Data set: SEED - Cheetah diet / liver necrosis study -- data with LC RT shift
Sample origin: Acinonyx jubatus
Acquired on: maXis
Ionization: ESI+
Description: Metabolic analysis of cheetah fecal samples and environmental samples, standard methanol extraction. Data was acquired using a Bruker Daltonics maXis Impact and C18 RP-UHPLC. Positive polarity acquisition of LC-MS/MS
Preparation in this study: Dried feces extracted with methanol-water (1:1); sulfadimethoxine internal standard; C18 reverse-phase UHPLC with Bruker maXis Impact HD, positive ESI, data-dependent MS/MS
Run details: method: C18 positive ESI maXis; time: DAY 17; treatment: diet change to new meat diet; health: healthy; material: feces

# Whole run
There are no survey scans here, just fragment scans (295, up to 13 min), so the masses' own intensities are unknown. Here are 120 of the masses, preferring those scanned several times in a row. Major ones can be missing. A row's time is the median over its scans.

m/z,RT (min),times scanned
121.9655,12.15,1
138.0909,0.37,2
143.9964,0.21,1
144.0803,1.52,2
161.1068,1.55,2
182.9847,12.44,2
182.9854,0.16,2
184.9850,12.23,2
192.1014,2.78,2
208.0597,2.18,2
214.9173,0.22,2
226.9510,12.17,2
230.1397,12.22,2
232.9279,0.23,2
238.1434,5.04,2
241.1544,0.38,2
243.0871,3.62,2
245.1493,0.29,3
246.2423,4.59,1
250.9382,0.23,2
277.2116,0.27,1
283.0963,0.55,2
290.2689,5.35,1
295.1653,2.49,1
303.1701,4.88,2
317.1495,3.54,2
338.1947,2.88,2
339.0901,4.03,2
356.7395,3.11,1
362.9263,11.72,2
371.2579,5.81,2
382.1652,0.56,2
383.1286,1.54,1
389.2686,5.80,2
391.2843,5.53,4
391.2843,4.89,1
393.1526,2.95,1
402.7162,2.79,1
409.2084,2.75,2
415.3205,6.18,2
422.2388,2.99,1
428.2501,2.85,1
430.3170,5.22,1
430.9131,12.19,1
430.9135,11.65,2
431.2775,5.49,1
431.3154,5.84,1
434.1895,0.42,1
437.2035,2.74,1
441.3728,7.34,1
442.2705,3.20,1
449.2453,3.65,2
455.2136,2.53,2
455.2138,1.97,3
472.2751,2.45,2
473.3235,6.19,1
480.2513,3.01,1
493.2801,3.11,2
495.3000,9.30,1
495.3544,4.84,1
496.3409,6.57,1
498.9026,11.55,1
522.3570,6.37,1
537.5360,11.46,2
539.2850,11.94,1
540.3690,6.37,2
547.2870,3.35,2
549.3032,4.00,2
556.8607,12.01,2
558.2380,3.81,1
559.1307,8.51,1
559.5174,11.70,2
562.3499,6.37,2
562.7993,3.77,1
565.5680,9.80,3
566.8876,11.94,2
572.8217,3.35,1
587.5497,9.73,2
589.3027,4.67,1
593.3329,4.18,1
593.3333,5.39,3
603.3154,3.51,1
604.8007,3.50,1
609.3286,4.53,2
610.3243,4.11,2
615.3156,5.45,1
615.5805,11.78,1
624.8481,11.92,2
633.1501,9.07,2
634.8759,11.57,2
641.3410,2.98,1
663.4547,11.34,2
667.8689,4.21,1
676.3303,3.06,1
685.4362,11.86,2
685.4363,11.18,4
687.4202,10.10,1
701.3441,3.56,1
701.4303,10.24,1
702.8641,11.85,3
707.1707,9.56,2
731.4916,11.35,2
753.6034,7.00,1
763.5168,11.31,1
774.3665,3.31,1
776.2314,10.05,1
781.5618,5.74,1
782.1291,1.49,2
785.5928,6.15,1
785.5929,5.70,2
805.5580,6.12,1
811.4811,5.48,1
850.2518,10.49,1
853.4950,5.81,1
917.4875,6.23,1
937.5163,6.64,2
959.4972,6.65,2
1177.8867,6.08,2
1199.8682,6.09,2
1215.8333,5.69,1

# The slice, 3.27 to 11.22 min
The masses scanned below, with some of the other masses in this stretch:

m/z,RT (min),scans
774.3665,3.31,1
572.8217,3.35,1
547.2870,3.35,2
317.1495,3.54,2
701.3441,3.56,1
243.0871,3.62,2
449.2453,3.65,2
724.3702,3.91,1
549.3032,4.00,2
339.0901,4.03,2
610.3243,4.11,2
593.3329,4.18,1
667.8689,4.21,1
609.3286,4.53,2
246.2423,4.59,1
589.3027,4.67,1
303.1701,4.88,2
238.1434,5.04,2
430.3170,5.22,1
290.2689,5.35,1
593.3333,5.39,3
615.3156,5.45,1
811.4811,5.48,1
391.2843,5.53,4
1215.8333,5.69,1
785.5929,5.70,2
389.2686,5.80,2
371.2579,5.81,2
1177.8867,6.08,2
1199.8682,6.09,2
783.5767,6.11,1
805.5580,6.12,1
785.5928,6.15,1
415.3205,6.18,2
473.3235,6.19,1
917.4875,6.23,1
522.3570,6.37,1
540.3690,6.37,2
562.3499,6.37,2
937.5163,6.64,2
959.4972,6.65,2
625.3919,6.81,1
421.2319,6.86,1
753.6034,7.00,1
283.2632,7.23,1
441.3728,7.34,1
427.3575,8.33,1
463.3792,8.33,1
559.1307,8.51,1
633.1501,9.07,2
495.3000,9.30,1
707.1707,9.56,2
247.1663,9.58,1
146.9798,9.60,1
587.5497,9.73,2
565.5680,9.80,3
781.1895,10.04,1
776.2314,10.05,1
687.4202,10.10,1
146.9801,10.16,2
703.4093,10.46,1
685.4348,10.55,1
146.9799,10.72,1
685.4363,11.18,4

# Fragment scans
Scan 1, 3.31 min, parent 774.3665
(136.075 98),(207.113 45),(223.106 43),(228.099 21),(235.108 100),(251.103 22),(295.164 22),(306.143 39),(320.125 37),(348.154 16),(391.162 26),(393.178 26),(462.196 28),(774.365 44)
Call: C36H52N7O12+; most likely C36H51N7O12 as [M+H]+. No structure assigned. Confidence 0.95. Class: Polypeptides.
Peak assignments:
774.365 C36H52N7O12+ (precursor)
348.154 C17H22N3O5+
320.125 C16H14N7O+
306.143 C15H20N3O4+
295.164 C15H23N2O4+
235.108 C12H15N2O3+
228.099 C10H10N7+
223.106 C9H13N5O2+•
207.113 C11H15N2O2+
136.075 C8H10NO+
Possible structures for C36H51N7O12 [M+H]+ (probability):
0.15 CC(C)CC(NC(=O)C(Cc1ccc(O)cc1)NC(=O)C(CO)NC(=O)C(CO)NC(=O)C(C)NC(=O)C(C)NC(=O)C(N)Cc1ccc(O)cc1)C(=O)O (in silico)
0.85 other

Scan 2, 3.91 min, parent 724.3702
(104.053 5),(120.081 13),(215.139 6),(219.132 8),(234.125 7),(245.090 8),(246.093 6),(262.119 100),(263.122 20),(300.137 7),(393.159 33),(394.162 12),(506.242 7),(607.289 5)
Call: C33H54N7O9S+; most likely C33H53N7O9S as [M+H]+. No structure assigned. Confidence 0.95. Class: Carboxylic acids and derivatives.
Peak assignments:
607.289 C28H43N6O7S+
262.119 C13H16N3O3+
245.090 C5H17N4O5S+
215.139 C10H19N2O3+
120.081 C8H10N+
104.053 C4H10NS+

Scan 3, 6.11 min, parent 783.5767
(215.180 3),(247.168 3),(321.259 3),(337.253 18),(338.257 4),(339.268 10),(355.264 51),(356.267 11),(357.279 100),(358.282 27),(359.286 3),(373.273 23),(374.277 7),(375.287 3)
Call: Tentatively CC(CCC(=O)O)C1CCC2C3C(O)CC4CC(OC(=O)CCC(C)C5CCC6C7C(O)CC8CC(O)CCC8(C)C7CC(O)C56C)CCC4(C)C3CCC12C or a related isomer (C48H78O8, [M+H]+). Confidence 0.52.
Peak assignments:
373.273 C24H37O3+
357.279 C24H37O2+
355.264 C24H35O2+
339.268 C24H35O+
Possible structures for C48H78O8 [M+H]+ (probability):
0.38 CC(CCC(=O)O)C1CCC2C3C(O)CC4CC(OC(=O)CCC(C)C5CCC6C7C(O)CC8CC(O)CCC8(C)C7CC(O)C56C)CCC4(C)C3CCC12C
0.10 CC(CCC(=O)OC1CCC2(C)C(C1)CC(O)C1C2CC(O)C2(C)C(C(C)CCC(=O)O)CCC12)C1CCC2C3CCC4CC(O)CCC4(C)C3CC(O)C12C
0.07 CC(CCC(=O)OC1CCC2(C)C(C1)CC(O)C1C2CC(O)C2(C)C(C(C)CCC(=O)O)CCC12)C1CCC2C3C(O)CC4CC(O)CCC4(C)C3CCC12C
0.45 other

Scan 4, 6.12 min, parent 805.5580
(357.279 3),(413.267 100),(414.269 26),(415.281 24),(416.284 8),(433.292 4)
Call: Appears at about the same time as scan 3, and the two masses fit one molecule, C48H78O8, as [M+H]+ there and [M+Na]+ here. Tentatively CC(CCC(=O)O)C1CCC2C3C(O)CC4CC(OC(=O)CCC(C)C5CCC6C7C(O)CC8CC(O)CCC8(C)C7CC(O)C56C)CCC4(C)C3CCC12C or a related isomer (C48H78O8, [M+Na]+). Another ion of the same compound would help confirm this. Confidence 0.51.
Peak assignments:
415.281 C24H40NaO4+

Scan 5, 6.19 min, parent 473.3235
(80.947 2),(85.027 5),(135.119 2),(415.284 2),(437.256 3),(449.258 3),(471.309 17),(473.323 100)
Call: The ion is C27H46NaO5+. This scan alone may not settle the call.

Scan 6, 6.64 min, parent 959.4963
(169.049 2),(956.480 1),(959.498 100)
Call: C49H76NaO17+; most likely C49H76O17 as [M+Na]+. No structure assigned. Another ion of the same compound would help confirm this. Confidence 0.92.
Peak assignments:
959.498 C49H76NaO17+ (precursor)
169.049 C8H9O4+

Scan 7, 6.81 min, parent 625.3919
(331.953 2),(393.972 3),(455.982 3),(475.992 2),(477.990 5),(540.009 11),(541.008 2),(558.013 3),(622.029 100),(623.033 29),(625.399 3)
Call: Best ion formula, uncertain: C34H57O10+. This spectrum alone may not be enough to confirm it. Some main peaks are unassigned, so the spectrum may be mixed.

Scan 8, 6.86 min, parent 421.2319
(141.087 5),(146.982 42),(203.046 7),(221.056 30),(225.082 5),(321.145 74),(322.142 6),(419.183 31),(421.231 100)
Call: The ion is C18H39NaO7P+. This scan alone may not settle the call.

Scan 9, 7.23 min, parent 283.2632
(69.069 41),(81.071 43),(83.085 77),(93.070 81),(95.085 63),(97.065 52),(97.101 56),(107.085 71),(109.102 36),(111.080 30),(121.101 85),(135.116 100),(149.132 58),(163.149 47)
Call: C18H35O2+; most likely C18H34O2 as [M+H]+. No structure assigned. Confidence 0.86. Class: Fatty Acyls.
Peak assignments:
149.132 C11H17+
135.116 C10H15+
121.101 C9H13+
111.080 C7H11O+
109.102 C8H13+
107.085 C8H11+
97.101 C7H13+
97.065 C6H9O+
95.085 C7H11+
93.070 C7H9+
83.085 C6H11+
69.069 C5H9+

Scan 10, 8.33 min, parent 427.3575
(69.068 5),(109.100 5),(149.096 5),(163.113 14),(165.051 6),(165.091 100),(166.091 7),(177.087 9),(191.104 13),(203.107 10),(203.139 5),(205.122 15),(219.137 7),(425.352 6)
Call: C29H47O2+; most likely C29H46O2 as [M+H]+. No structure assigned. Confidence 0.70. Class: Prenol lipids. This scan alone may not settle the call.
Peak assignments:
219.137 C14H19O2+
205.122 C13H17O2+
203.107 C13H15O2+
165.091 C10H13O2+
149.096 C10H13O+
109.100 C8H13+

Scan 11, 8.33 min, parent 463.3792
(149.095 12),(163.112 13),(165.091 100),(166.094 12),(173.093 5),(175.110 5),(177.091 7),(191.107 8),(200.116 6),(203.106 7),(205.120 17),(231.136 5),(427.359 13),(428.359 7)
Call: C29H51O4+; most likely C29H50O4 as [M+H]+. No structure assigned. Confidence 0.81. Class: Prenol lipids. This scan alone may not settle the call.
Peak assignments:
203.106 C13H15O2+
191.107 C12H15O2+
177.091 C11H13O2+
165.091 C10H13O2+
163.112 C11H15O+
149.095 C10H13O+
Possible structures for C29H50O4 [M+H]+ (probability):
0.20 Cc1c(C)c2c(c(C)c1O)CCC(C)(CCCC(C)CCCC(C)(O)CCCC(C)(C)O)O2
0.07 Cc1c(C)c2c(c(C)c1O)CCC(C)(CCCC(C)CC(O)CC(C)CCCC(C)(C)O)O2
0.73 other

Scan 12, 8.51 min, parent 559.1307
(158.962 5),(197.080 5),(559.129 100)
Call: Best ion formula, uncertain: C25H27N4O7S2+. This scan alone may not settle the call. Confidence 0.79.
Peak assignments:
559.129 C25H27N4O7S2+ (precursor)
197.080 C10H13O4+
158.962 C4HNO4S+•

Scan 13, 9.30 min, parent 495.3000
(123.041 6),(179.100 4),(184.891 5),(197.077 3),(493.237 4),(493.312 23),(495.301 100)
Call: Best ion formula, uncertain: C33H39N2O2+. This scan alone may not settle the call.

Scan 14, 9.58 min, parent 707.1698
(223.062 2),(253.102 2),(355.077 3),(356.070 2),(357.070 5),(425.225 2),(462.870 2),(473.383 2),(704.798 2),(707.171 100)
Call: Reads as siloxane background ion. This scan alone may not settle the call. Confidence 0.93.

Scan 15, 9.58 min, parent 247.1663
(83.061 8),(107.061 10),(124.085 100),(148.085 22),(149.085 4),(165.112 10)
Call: Best ion formula, uncertain: C12H19N6+. This spectrum alone may not be enough to confirm it.

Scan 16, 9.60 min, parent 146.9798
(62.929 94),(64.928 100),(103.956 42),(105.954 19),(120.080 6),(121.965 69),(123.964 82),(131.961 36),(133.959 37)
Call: Reads as inorganic or metal-containing ion. Confidence 0.80.

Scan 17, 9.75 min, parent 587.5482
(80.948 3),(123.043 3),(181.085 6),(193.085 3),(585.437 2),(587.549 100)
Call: The ion is C36H72N2NaO2+. Another ion of the same compound would help confirm this.

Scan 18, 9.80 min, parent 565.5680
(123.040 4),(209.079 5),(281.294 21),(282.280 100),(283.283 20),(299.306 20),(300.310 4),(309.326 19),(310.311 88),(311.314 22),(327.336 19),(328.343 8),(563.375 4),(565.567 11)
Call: Best ion formula, uncertain: C36H73N2O2+. This spectrum alone may not be enough to confirm it. Confidence 0.73.
Peak assignments:
565.567 C36H73N2O2+ (precursor)
327.336 C20H43N2O+
310.311 C20H40NO+
309.326 C20H41N2+
299.306 C18H39N2O+
281.294 C18H37N2+
Possible structures for C36H72N2O2 [M+H]+ (probability):
0.10 N-[2-(hexadecanoylamino)ethyl]octadecanamide, CCCCCCCCCCCCCCCCCC(=O)NCCNC(=O)CCCCCCCCCCCCCCC
0.04 CCCCCCCCCCCCCCCC(=O)NCCN(CC)C(=O)CCCCCCCCCCCCCCC (in silico)
0.86 other

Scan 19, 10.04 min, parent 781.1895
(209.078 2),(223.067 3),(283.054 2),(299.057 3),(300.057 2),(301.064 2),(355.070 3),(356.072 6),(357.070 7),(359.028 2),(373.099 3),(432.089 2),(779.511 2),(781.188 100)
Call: Reads as siloxane background ion. Confidence 0.95.

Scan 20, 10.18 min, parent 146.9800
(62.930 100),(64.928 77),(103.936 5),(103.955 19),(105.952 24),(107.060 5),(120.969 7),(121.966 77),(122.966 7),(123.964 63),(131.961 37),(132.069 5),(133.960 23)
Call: Reads as inorganic or metal-containing ion. Confidence 0.80.

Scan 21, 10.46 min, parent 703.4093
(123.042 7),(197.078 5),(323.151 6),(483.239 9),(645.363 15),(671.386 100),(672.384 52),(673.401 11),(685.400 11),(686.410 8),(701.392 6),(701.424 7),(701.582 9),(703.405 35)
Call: Ion C35H56FN8O4S+; neutral C35H55FN8O4S, RDBE 12; structure open.
Peak assignments:
703.405 C35H56FN8O4S+ (precursor)
685.400 C35H54FN8O3S+
673.401 C34H54FN8O3S+
671.386 C34H52FN8O3S+

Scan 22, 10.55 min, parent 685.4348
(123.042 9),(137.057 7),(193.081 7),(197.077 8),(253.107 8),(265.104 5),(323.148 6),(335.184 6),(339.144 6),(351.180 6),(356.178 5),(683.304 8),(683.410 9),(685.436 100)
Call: Best ion formula, uncertain: C42H63NaO4P+. Another ion of the same compound would help confirm this.

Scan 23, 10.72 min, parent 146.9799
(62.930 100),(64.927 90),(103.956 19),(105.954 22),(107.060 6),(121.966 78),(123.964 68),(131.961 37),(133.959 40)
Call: Reads as inorganic or metal-containing ion. Confidence 0.80.

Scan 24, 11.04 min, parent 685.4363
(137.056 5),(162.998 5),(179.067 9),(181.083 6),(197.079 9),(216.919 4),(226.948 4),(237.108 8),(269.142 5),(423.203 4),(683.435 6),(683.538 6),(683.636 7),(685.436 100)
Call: Best ion formula, uncertain: C42H63NaO4P+. Another ion of the same compound would help confirm this.

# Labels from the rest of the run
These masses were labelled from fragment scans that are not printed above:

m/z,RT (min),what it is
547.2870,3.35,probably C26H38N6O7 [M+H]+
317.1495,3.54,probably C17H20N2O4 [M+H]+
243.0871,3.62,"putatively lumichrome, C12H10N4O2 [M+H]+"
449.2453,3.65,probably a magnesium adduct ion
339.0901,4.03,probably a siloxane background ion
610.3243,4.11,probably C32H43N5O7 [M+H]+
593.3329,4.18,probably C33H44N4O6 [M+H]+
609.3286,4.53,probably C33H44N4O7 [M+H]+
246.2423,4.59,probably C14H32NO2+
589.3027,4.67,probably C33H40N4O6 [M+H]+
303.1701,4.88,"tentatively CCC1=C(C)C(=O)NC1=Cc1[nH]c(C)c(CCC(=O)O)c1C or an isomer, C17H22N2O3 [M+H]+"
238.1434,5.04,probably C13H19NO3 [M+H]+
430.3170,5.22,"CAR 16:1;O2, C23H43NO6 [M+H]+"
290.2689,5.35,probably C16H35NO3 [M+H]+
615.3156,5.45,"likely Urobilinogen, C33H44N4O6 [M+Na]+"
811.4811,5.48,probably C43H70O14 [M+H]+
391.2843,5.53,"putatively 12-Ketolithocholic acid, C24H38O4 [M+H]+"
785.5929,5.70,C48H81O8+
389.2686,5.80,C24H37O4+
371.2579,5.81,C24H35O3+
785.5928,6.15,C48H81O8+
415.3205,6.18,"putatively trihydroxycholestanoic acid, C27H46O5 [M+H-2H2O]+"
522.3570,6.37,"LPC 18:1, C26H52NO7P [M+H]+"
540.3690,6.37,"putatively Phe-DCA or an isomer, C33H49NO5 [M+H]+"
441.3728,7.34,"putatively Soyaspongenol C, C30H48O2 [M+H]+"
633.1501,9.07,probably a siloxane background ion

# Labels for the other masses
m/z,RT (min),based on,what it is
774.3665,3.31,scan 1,probably C36H51N7O12 [M+H]+
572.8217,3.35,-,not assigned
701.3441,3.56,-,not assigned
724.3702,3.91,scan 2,probably C33H53N7O9S [M+H]+
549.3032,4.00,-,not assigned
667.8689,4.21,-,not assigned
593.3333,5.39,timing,probably [M+H]+ of the molecule that gives 615.3156 (likely Urobilinogen)
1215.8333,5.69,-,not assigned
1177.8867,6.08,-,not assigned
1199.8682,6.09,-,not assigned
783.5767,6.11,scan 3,"tentatively CC(CCC(=O)O)C1CCC2C3C(O)CC4CC(OC(=O)CCC(C)C5CCC6C7C(O)CC8CC(O)CCC8(C)C7CC(O)C56C)CCC4(C)C3CCC12C or an isomer, C48H78O8 [M+H]+"
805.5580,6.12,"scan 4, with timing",probably [M+Na]+ of the molecule that gives 783.5767 (C48H78O8)
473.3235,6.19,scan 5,probably C27H46NaO5+
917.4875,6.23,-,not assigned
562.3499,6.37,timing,probably [M+Na]+ of the molecule that gives 540.3690 (putatively Phe-DCA or an isomer)
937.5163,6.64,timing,probably [M+H]+ of the molecule that gives 959.4972 (C49H76O17)
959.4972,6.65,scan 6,probably C49H76O17 [M+Na]+
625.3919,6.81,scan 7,tentatively C34H57O10+ (the spectrum may be mixed)
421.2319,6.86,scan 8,probably C18H39NaO7P+
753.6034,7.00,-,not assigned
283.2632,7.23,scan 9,probably C18H34O2 [M+H]+
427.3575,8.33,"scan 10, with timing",probably [M+H-2H2O]+ of the molecule that gives 463.3792 (C29H50O4)
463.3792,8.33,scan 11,probably C29H50O4 [M+H]+
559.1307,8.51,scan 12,tentatively C25H27N4O7S2+
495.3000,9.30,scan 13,tentatively C33H39N2O2+
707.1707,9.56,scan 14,probably a siloxane background ion
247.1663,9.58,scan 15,tentatively C12H19N6+
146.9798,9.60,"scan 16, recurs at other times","probably an inorganic or metal-containing ion (perhaps background, or a peak's tail)"
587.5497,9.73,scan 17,probably C36H72N2NaO2+
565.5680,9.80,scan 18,tentatively C36H73N2O2+
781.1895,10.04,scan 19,probably a siloxane background ion
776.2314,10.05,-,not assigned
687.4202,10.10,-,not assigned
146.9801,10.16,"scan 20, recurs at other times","probably an inorganic or metal-containing ion (perhaps background, or a peak's tail)"
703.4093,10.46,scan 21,C35H56FN8O4S+
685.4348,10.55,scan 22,tentatively C42H63NaO4P+
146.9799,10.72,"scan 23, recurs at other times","probably an inorganic or metal-containing ion (perhaps background, or a peak's tail)"
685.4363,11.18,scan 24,tentatively C42H63NaO4P+

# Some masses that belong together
- At 5.45 min, 2 masses probably come from one molecule, likely Urobilinogen (C33H44N4O6): 615.3156 [M+Na]+ and 593.3333 [M+H]+.
- At 6.11 min, 2 masses probably come from one molecule, tentatively CC(CCC(=O)O)C1CCC2C3C(O)CC4CC(OC(=O)CCC(C)C5CCC6C7C(O)CC8CC(O)CCC8(C)C7CC(O)C56C)CCC4(C)C3CCC12C or an isomer (C48H78O8): 783.5767 [M+H]+ and 805.5580 [M+Na]+.
- At 6.37 min, 2 masses probably come from one molecule, putatively Phe-DCA or an isomer (C33H49NO5): 540.3690 [M+H]+ and 562.3499 [M+Na]+.
- At 6.65 min, 2 masses probably come from one molecule, C49H76O17: 959.4972 [M+Na]+ and 937.5163 [M+H]+.
- At 8.33 min, 2 masses probably come from one molecule, C29H50O4: 463.3792 [M+H]+ and 427.3575 [M+H-2H2O]+.